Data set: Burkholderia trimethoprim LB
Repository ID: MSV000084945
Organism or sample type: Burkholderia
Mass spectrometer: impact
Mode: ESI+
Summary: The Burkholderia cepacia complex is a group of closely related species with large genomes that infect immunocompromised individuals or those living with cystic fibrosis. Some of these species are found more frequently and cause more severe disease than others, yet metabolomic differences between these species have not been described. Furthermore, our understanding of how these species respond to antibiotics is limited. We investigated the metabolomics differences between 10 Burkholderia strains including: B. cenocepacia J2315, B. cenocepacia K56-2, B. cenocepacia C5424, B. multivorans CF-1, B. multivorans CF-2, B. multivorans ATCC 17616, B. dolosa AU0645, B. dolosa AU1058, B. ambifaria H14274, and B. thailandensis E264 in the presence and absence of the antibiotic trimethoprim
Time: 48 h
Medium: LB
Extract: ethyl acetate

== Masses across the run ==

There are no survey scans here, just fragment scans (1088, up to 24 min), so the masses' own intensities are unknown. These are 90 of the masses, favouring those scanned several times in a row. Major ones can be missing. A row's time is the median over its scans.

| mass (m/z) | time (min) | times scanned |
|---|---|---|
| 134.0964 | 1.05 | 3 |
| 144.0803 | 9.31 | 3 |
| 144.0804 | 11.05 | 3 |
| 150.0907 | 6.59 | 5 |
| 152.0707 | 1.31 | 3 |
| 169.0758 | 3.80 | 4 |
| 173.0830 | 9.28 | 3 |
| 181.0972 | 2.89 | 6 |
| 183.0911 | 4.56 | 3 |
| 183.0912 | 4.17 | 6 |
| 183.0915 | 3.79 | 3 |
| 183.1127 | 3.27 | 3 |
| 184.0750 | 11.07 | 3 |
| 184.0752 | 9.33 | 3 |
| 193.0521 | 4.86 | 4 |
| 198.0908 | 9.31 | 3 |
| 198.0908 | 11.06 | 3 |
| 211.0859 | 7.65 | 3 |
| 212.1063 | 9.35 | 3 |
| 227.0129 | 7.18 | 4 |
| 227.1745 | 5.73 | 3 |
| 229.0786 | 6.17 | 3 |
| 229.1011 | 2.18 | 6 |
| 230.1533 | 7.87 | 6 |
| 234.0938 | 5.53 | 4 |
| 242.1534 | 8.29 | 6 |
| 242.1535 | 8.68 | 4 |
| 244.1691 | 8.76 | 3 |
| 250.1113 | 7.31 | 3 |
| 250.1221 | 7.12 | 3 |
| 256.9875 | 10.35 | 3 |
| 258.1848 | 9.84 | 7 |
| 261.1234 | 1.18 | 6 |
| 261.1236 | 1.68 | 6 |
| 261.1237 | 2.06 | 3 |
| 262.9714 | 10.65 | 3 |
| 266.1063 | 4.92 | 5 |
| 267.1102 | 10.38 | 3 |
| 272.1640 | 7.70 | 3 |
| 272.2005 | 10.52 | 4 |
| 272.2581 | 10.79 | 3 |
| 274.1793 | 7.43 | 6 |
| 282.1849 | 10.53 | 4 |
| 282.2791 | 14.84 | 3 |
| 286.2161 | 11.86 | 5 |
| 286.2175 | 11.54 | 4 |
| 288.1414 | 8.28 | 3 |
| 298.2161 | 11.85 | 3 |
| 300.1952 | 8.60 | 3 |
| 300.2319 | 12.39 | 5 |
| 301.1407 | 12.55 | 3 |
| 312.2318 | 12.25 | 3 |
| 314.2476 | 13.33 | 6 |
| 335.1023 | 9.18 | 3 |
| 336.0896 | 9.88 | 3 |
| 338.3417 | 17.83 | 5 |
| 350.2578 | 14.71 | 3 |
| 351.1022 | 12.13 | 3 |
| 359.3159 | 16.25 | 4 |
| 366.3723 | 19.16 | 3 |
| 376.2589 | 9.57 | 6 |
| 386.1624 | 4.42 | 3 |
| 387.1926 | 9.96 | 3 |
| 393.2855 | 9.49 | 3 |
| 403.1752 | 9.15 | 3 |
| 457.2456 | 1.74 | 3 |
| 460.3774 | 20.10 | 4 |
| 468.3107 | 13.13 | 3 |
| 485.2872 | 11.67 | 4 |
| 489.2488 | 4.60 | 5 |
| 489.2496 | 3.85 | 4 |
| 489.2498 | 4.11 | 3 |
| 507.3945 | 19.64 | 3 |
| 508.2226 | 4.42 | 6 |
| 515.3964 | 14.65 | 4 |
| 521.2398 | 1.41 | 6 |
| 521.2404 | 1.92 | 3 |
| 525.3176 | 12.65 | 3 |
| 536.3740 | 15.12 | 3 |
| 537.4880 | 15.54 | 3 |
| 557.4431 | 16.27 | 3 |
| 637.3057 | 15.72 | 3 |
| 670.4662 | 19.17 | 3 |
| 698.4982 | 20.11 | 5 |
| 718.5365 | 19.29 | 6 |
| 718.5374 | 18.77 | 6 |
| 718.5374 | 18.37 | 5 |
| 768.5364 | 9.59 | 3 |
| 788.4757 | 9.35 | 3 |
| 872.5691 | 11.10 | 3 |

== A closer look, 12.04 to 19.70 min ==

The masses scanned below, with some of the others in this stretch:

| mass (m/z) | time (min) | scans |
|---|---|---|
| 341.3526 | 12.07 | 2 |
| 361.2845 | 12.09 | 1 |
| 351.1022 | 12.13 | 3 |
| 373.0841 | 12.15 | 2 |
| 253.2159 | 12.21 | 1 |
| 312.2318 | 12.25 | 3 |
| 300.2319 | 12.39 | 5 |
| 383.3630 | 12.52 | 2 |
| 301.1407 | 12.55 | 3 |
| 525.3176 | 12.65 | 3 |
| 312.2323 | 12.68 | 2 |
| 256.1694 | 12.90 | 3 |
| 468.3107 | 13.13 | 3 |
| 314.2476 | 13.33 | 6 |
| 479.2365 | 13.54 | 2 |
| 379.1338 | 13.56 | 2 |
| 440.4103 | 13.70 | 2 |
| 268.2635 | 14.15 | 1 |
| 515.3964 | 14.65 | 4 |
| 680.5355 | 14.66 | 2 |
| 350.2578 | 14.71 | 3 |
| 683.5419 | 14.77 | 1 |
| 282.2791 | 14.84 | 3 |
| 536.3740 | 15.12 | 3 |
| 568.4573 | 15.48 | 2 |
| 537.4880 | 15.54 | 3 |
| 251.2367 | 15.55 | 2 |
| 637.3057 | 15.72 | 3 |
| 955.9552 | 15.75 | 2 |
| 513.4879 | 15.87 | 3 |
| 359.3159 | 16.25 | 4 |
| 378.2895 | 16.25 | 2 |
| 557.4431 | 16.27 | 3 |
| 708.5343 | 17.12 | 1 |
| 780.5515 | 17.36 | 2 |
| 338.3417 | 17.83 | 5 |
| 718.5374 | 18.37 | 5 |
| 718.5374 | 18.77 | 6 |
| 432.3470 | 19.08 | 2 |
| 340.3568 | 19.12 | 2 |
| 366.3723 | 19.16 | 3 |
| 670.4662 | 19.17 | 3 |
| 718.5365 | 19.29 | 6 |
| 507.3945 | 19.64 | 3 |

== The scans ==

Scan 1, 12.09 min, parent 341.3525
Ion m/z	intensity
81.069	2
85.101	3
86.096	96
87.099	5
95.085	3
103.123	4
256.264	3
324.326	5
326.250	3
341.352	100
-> C21H45N2O+; most likely C21H44N2O as [M+H]+. No structure assigned. Likely class: Fatty Acyls.
Ranked candidates for C21H44N2O [M+H]+: N-(5-aminopentyl)hexadecanamide, CCCCCCCCCCCCCCCC(=O)NCCCCCN (in silico) 11% | something else 89%
Peak assignments: m/z 341.352 precursor | m/z 324.326 C21H42NO+ | m/z 103.123 C5H15N2+ | m/z 86.096 C5H12N+

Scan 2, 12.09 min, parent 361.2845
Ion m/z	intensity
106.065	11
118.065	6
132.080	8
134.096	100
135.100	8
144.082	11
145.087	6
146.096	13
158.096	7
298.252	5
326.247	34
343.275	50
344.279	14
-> Best ion formula, uncertain: C22H37N2O2+.
Peak assignments: m/z 343.275 C22H35N2O+ | m/z 326.247 C22H32NO+ | m/z 298.252 C21H32N+ | m/z 158.096 C11H12N+ | m/z 146.096 C10H12N+ | m/z 134.096 C9H12N+ | m/z 132.080 C9H10N+ | m/z 118.065 C8H8N+ | m/z 106.065 C7H8N+

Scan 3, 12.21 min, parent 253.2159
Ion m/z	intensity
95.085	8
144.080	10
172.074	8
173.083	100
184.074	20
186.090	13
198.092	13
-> Small ions: 95.085 C7H11+. Formula: undetermined. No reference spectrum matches.

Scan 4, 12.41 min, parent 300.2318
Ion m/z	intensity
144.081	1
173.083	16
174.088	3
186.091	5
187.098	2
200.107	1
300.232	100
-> C20H30NO+; most likely C20H29NO as [M+H]+. No structure assigned. Likely class: Quinolines and derivatives.
Ranked candidates for C20H29NO [M+H]+: 2-decyl-3-methyl-1H-quinolin-4-one, CCCCCCCCCCc1[nH]c2ccccc2c(=O)c1C (in silico) 19% | 2-Undecyl-4(1H)-quinolinone, CCCCCCCCCCCc1cc(=O)c2ccccc2[nH]1 4% | CCCCCCCCCCc1cc(OC)c2ccccc2n1 4% | 2-(6,7-dimethyloctyl)-3-methyl-1H-quinolin-4-one, Cc1c(CCCCCC(C)C(C)C)[nH]c2ccccc2c1=O 4% | 1-methyl-2-n-decylquinolin-4(1h)-one, CCCCCCCCCCc1cc(=O)c2ccccc2n1C 3% | something else 66%
Peak assignments: m/z 300.232 precursor | m/z 200.107 C13H14NO+ | m/z 187.098 C12H13NO+• | m/z 186.091 C12H12NO+ | m/z 173.083 C11H11NO+• | m/z 144.081 C10H10N+

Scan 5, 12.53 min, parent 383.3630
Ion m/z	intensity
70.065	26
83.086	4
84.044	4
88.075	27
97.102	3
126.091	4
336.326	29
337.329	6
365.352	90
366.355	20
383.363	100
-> C23H47N2O2+; most likely C23H46N2O2 as [M+H]+. No structure assigned.
Peak assignments: m/z 383.363 precursor | m/z 365.352 C23H45N2O+ | m/z 336.326 C22H42NO+ | m/z 126.091 C7H12NO+ | m/z 88.075 C4H10NO+ | m/z 84.044 C4H6NO+ | m/z 83.086 C6H11+ | m/z 70.065 C4H8N+

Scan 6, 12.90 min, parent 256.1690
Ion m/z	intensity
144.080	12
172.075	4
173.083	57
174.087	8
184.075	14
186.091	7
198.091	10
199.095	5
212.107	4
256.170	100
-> Neutral formula C17H21NO ([M+H]+); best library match 2-(2-Heptenyl)-3-methyl-4-quinolinol, SMILES CCCCC=CCc1[nH]c2ccccc2c(=O)c1C. (Quinolines and derivatives).
Peak assignments: m/z 256.170 precursor | m/z 212.107 C14H14NO+ | m/z 198.091 C13H12NO+ (piece *C=CCc1[nH]c2ccccc2c(=O)c1C) | m/z 186.091 C12H12NO+ | m/z 184.075 C12H10NO+ | m/z 173.083 C11H11NO+• | m/z 172.075 C11H10NO+ (piece *Cc1[nH]c2ccccc2c(=O)c1C) | m/z 144.080 C10H10N+

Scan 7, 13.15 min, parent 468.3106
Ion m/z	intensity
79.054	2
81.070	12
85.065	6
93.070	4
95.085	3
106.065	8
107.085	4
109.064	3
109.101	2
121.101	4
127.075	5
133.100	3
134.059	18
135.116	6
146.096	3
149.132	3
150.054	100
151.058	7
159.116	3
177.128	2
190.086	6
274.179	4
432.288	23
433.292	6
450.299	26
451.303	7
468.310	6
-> Ion formula C29H42NO4+; adduct and structure open. Likely class: Prenol lipids.
Peak assignments: m/z 468.310 precursor | m/z 450.299 C29H40NO3+ | m/z 432.288 C29H38NO2+ | m/z 274.179 C17H24NO2+ | m/z 190.086 C11H12NO2+ | m/z 150.054 C8H8NO2+ | m/z 135.116 C10H15+ | m/z 134.059 C8H8NO+ | m/z 127.075 C7H11O2+ | m/z 107.085 C8H11+ | m/z 106.065 C7H8N+ | m/z 85.065 C5H9O+ | m/z 81.070 C6H9+

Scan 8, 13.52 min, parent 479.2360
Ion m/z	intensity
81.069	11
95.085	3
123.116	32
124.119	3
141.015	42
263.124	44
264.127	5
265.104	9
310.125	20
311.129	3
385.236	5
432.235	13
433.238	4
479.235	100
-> C22H36N2NaO8+; most likely C22H36N2O8 as [M+Na]+. No structure assigned. Likely class: Prenol lipids.
Peak assignments: m/z 479.235 precursor | m/z 310.125 C13H21NNaO6+ | m/z 265.104 C12H18NaO5+ | m/z 141.015 C4H6NaO4+ | m/z 123.116 C9H15+ | m/z 95.085 C7H11+ | m/z 81.069 C6H9+

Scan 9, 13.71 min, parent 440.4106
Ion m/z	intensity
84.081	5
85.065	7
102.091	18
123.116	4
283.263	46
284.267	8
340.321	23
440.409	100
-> C27H54NO3+; most likely C27H53NO3 as [M+H]+. No structure assigned.
Ranked candidates for C27H53NO3 [M+H]+: CCCCCCCCCCCCCCCC(=O)OCCN1C(C)(C)CC(O)CC1(C)C (in silico) 20% | something else 80%
Peak assignments: m/z 440.409 precursor | m/z 340.321 C21H42NO2+ | m/z 283.263 C18H35O2+ | m/z 123.116 C9H15+ | m/z 102.091 C5H12NO+ | m/z 85.065 C5H9O+ | m/z 84.081 C5H10N+

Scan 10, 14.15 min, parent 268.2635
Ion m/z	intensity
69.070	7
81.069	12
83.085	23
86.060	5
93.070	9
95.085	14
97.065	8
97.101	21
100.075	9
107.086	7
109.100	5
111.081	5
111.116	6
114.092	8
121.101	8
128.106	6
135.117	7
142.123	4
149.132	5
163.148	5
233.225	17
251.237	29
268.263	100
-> Ion formula C17H34NO+; adduct and structure open. Likely class: Fatty Acyls.
Peak assignments: m/z 268.263 precursor | m/z 251.237 C17H31O+ | m/z 233.225 C17H29+ | m/z 142.123 C8H16NO+ | m/z 135.117 C10H15+ | m/z 128.106 C7H14NO+ | m/z 121.101 C9H13+ | m/z 114.092 C6H12NO+ | m/z 111.116 C8H15+ | m/z 111.081 C7H11O+ | m/z 109.100 C8H13+ | m/z 107.086 C8H11+ | m/z 100.075 C5H10NO+ | m/z 97.101 C7H13+ | m/z 97.065 C6H9O+ | m/z 95.085 C7H11+ | m/z 93.070 C7H9+ | m/z 86.060 C4H8NO+ | m/z 83.085 C6H11+ | m/z 81.069 C6H9+ | m/z 69.070 C5H9+

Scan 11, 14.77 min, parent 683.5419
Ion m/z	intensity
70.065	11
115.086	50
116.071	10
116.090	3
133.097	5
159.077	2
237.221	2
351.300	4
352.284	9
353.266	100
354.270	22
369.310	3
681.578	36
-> Small ions: 116.071 C5H10NO2+, 115.086 C5H11N2O+, 70.065 C4H8N+. Formula: undetermined. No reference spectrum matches.

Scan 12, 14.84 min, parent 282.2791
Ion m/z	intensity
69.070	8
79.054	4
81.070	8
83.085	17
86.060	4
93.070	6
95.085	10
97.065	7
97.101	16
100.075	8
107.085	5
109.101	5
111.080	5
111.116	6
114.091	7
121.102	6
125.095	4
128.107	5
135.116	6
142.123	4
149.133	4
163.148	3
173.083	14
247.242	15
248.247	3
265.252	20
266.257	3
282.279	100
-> Lipid FA 18:1 amide (C18H35NO, [M+H]+), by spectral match.
Peak assignments: m/z 282.279 precursor | m/z 265.252 C18H33O+ | m/z 247.242 C18H31+ | m/z 149.133 C11H17+ | m/z 142.123 C8H16NO+ | m/z 135.116 C10H15+ | m/z 128.107 C7H14NO+ | m/z 125.095 C8H13O+ | m/z 114.091 C6H12NO+ | m/z 111.116 C8H15+ | m/z 111.080 C7H11O+ | m/z 109.101 C8H13+ | m/z 107.085 C8H11+ | m/z 100.075 C5H10NO+ | m/z 97.101 C7H13+ | m/z 97.065 C6H9O+ | m/z 95.085 C7H11+ | m/z 93.070 C7H9+ | m/z 86.060 C4H8NO+ | m/z 83.085 C6H11+ | m/z 81.070 C6H9+

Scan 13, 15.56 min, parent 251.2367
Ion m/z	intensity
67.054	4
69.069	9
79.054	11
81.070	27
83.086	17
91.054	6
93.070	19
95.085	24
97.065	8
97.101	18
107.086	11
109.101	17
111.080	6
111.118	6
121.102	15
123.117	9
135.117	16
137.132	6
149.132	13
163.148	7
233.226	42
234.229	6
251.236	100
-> Ion formula C17H31O+; adduct and structure open.
Peak assignments: m/z 251.236 precursor | m/z 233.226 C17H29+ | m/z 163.148 C12H19+ | m/z 149.132 C11H17+ | m/z 137.132 C10H17+ | m/z 135.117 C10H15+ | m/z 123.117 C9H15+ | m/z 121.102 C9H13+ | m/z 111.118 C8H15+ | m/z 111.080 C7H11O+ | m/z 109.101 C8H13+ | m/z 107.086 C8H11+ | m/z 97.101 C7H13+ | m/z 97.065 C6H9O+ | m/z 95.085 C7H11+ | m/z 93.070 C7H9+ | m/z 91.054 C7H7+ | m/z 83.086 C6H11+ | m/z 81.070 C6H9+ | m/z 79.054 C6H7+ | m/z 69.069 C5H9+ | m/z 67.054 C5H7+

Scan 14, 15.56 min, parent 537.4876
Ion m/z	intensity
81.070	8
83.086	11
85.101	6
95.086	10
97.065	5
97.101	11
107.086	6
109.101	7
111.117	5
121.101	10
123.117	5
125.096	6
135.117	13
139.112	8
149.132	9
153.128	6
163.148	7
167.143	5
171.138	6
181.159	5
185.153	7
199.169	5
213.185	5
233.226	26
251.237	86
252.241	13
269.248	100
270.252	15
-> Ion formula C34H65O4+; adduct and structure open. Likely class: Fatty Acyls.
Peak assignments: m/z 269.248 C17H33O2+ | m/z 251.237 C17H31O+ | m/z 233.226 C17H29+ | m/z 213.185 C13H25O2+ | m/z 199.169 C12H23O2+ | m/z 185.153 C11H21O2+ | m/z 181.159 C12H21O+ | m/z 171.138 C10H19O2+ | m/z 167.143 C11H19O+ | m/z 163.148 C12H19+ | m/z 153.128 C10H17O+ | m/z 149.132 C11H17+ | m/z 139.112 C9H15O+ | m/z 135.117 C10H15+ | m/z 125.096 C8H13O+ | m/z 123.117 C9H15+ | m/z 121.101 C9H13+ | m/z 111.117 C8H15+ | m/z 109.101 C8H13+ | m/z 107.086 C8H11+ | m/z 97.101 C7H13+ | m/z 97.065 C6H9O+ | m/z 95.086 C7H11+ | m/z 85.101 C6H13+ | m/z 83.086 C6H11+ | m/z 81.070 C6H9+

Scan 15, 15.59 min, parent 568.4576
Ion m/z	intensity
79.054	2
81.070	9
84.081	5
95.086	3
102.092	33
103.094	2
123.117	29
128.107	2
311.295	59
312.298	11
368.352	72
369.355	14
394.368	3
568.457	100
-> C33H62NO6+; most likely C33H61NO6 as [M+H]+. No structure assigned. Likely class: Fatty Acyls.
Ranked candidates for C33H61NO6 [M+H]+: CCCCCCCCCCCCCCCCCC(=O)OCCN1C(C)(C)CC(OC(=O)CCC(=O)O)CC1(C)C (in silico) 22% | something else 78%
Peak assignments: m/z 568.457 precursor | m/z 394.368 C25H48NO2+ | m/z 368.352 C23H46NO2+ | m/z 311.295 C20H39O2+ | m/z 123.117 C9H15+ | m/z 102.092 C5H12NO+ | m/z 95.086 C7H11+ | m/z 84.081 C5H10N+ | m/z 81.070 C6H9+

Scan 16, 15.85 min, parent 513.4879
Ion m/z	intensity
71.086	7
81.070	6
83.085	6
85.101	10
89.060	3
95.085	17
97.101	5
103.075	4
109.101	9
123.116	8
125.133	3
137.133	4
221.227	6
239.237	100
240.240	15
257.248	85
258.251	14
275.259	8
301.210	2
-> Ion formula C32H65O4+; adduct and structure open. Likely class: Fatty Acyls.
Peak assignments: m/z 257.248 C16H33O2+ | m/z 239.237 C16H31O+ | m/z 123.116 C9H15+ | m/z 109.101 C8H13+ | m/z 97.101 C7H13+ | m/z 95.085 C7H11+ | m/z 85.101 C6H13+ | m/z 83.085 C6H11+ | m/z 81.070 C6H9+ | m/z 71.086 C5H11+

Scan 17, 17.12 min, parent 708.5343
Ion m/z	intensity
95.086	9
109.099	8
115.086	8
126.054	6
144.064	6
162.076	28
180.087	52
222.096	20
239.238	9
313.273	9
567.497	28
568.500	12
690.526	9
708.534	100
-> Mass differences fit H2O to 690.526. Small ions: 144.064 C6H10NO3+, 115.086 C5H11N2O+, 95.086 C7H11+. Candidate ion formulas, none certain: C36H74N3O10+ 0.09. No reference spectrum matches.

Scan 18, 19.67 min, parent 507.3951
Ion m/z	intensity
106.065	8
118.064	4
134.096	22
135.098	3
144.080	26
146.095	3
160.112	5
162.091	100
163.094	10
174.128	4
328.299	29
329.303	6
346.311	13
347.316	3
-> Best ion formula, uncertain: C33H51N2O2+.
Peak assignments: m/z 346.311 C23H40NO+ | m/z 328.299 C23H38N+ | m/z 162.091 C10H12NO+ | m/z 160.112 C11H14N+ | m/z 144.080 C10H10N+ | m/z 134.096 C9H12N+ | m/z 118.064 C8H8N+ | m/z 106.065 C7H8N+

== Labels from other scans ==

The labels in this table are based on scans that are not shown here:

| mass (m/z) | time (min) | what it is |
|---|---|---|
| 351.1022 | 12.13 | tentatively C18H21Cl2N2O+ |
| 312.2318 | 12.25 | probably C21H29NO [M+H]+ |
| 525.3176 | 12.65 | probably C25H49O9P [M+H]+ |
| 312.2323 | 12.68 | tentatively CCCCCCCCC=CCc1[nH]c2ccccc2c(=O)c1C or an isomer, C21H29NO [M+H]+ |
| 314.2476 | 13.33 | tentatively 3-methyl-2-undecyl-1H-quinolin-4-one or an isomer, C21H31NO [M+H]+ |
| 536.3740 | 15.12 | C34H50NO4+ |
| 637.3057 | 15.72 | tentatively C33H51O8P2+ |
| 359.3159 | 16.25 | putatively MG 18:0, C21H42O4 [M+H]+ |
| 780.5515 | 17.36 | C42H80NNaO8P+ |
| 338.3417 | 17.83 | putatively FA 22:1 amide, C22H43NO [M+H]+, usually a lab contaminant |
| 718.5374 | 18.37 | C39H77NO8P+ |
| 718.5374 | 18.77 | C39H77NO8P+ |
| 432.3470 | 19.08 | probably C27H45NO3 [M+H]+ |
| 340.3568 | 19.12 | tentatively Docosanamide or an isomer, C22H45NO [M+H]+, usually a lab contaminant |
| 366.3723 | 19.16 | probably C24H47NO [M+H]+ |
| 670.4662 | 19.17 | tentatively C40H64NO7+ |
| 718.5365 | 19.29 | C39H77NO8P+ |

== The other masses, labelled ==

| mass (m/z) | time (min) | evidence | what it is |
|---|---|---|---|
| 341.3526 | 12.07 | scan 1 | probably C21H44N2O [M+H]+ |
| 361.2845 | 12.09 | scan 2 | tentatively C22H37N2O2+ |
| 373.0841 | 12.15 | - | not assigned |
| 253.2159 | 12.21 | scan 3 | not assigned |
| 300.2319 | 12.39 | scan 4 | probably C20H29NO [M+H]+ |
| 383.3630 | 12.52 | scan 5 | probably C23H46N2O2 [M+H]+ |
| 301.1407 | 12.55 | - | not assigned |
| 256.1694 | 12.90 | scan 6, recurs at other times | putatively 2-(2-Heptenyl)-3-methyl-4-quinolinol, C17H21NO [M+H]+ (perhaps background, or a peak's tail) |
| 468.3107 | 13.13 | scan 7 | C29H42NO4+ |
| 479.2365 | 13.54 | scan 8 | probably C22H36N2O8 [M+Na]+ |
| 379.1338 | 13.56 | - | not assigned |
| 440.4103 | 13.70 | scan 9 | probably C27H53NO3 [M+H]+ |
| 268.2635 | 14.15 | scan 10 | C17H34NO+ |
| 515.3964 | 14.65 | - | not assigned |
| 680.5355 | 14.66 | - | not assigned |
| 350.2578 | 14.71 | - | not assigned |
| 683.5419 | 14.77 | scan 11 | not assigned |
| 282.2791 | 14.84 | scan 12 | putatively FA 18:1 amide, C18H35NO [M+H]+, usually a lab contaminant |
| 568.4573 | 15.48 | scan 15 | probably C33H61NO6 [M+H]+ |
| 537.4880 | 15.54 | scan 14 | C34H65O4+ |
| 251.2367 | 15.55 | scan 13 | C17H31O+ |
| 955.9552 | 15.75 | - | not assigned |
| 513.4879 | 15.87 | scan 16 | C32H65O4+ |
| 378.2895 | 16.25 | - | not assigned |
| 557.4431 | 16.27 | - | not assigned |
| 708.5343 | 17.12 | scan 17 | not assigned |
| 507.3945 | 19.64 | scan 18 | tentatively C33H51N2O2+ |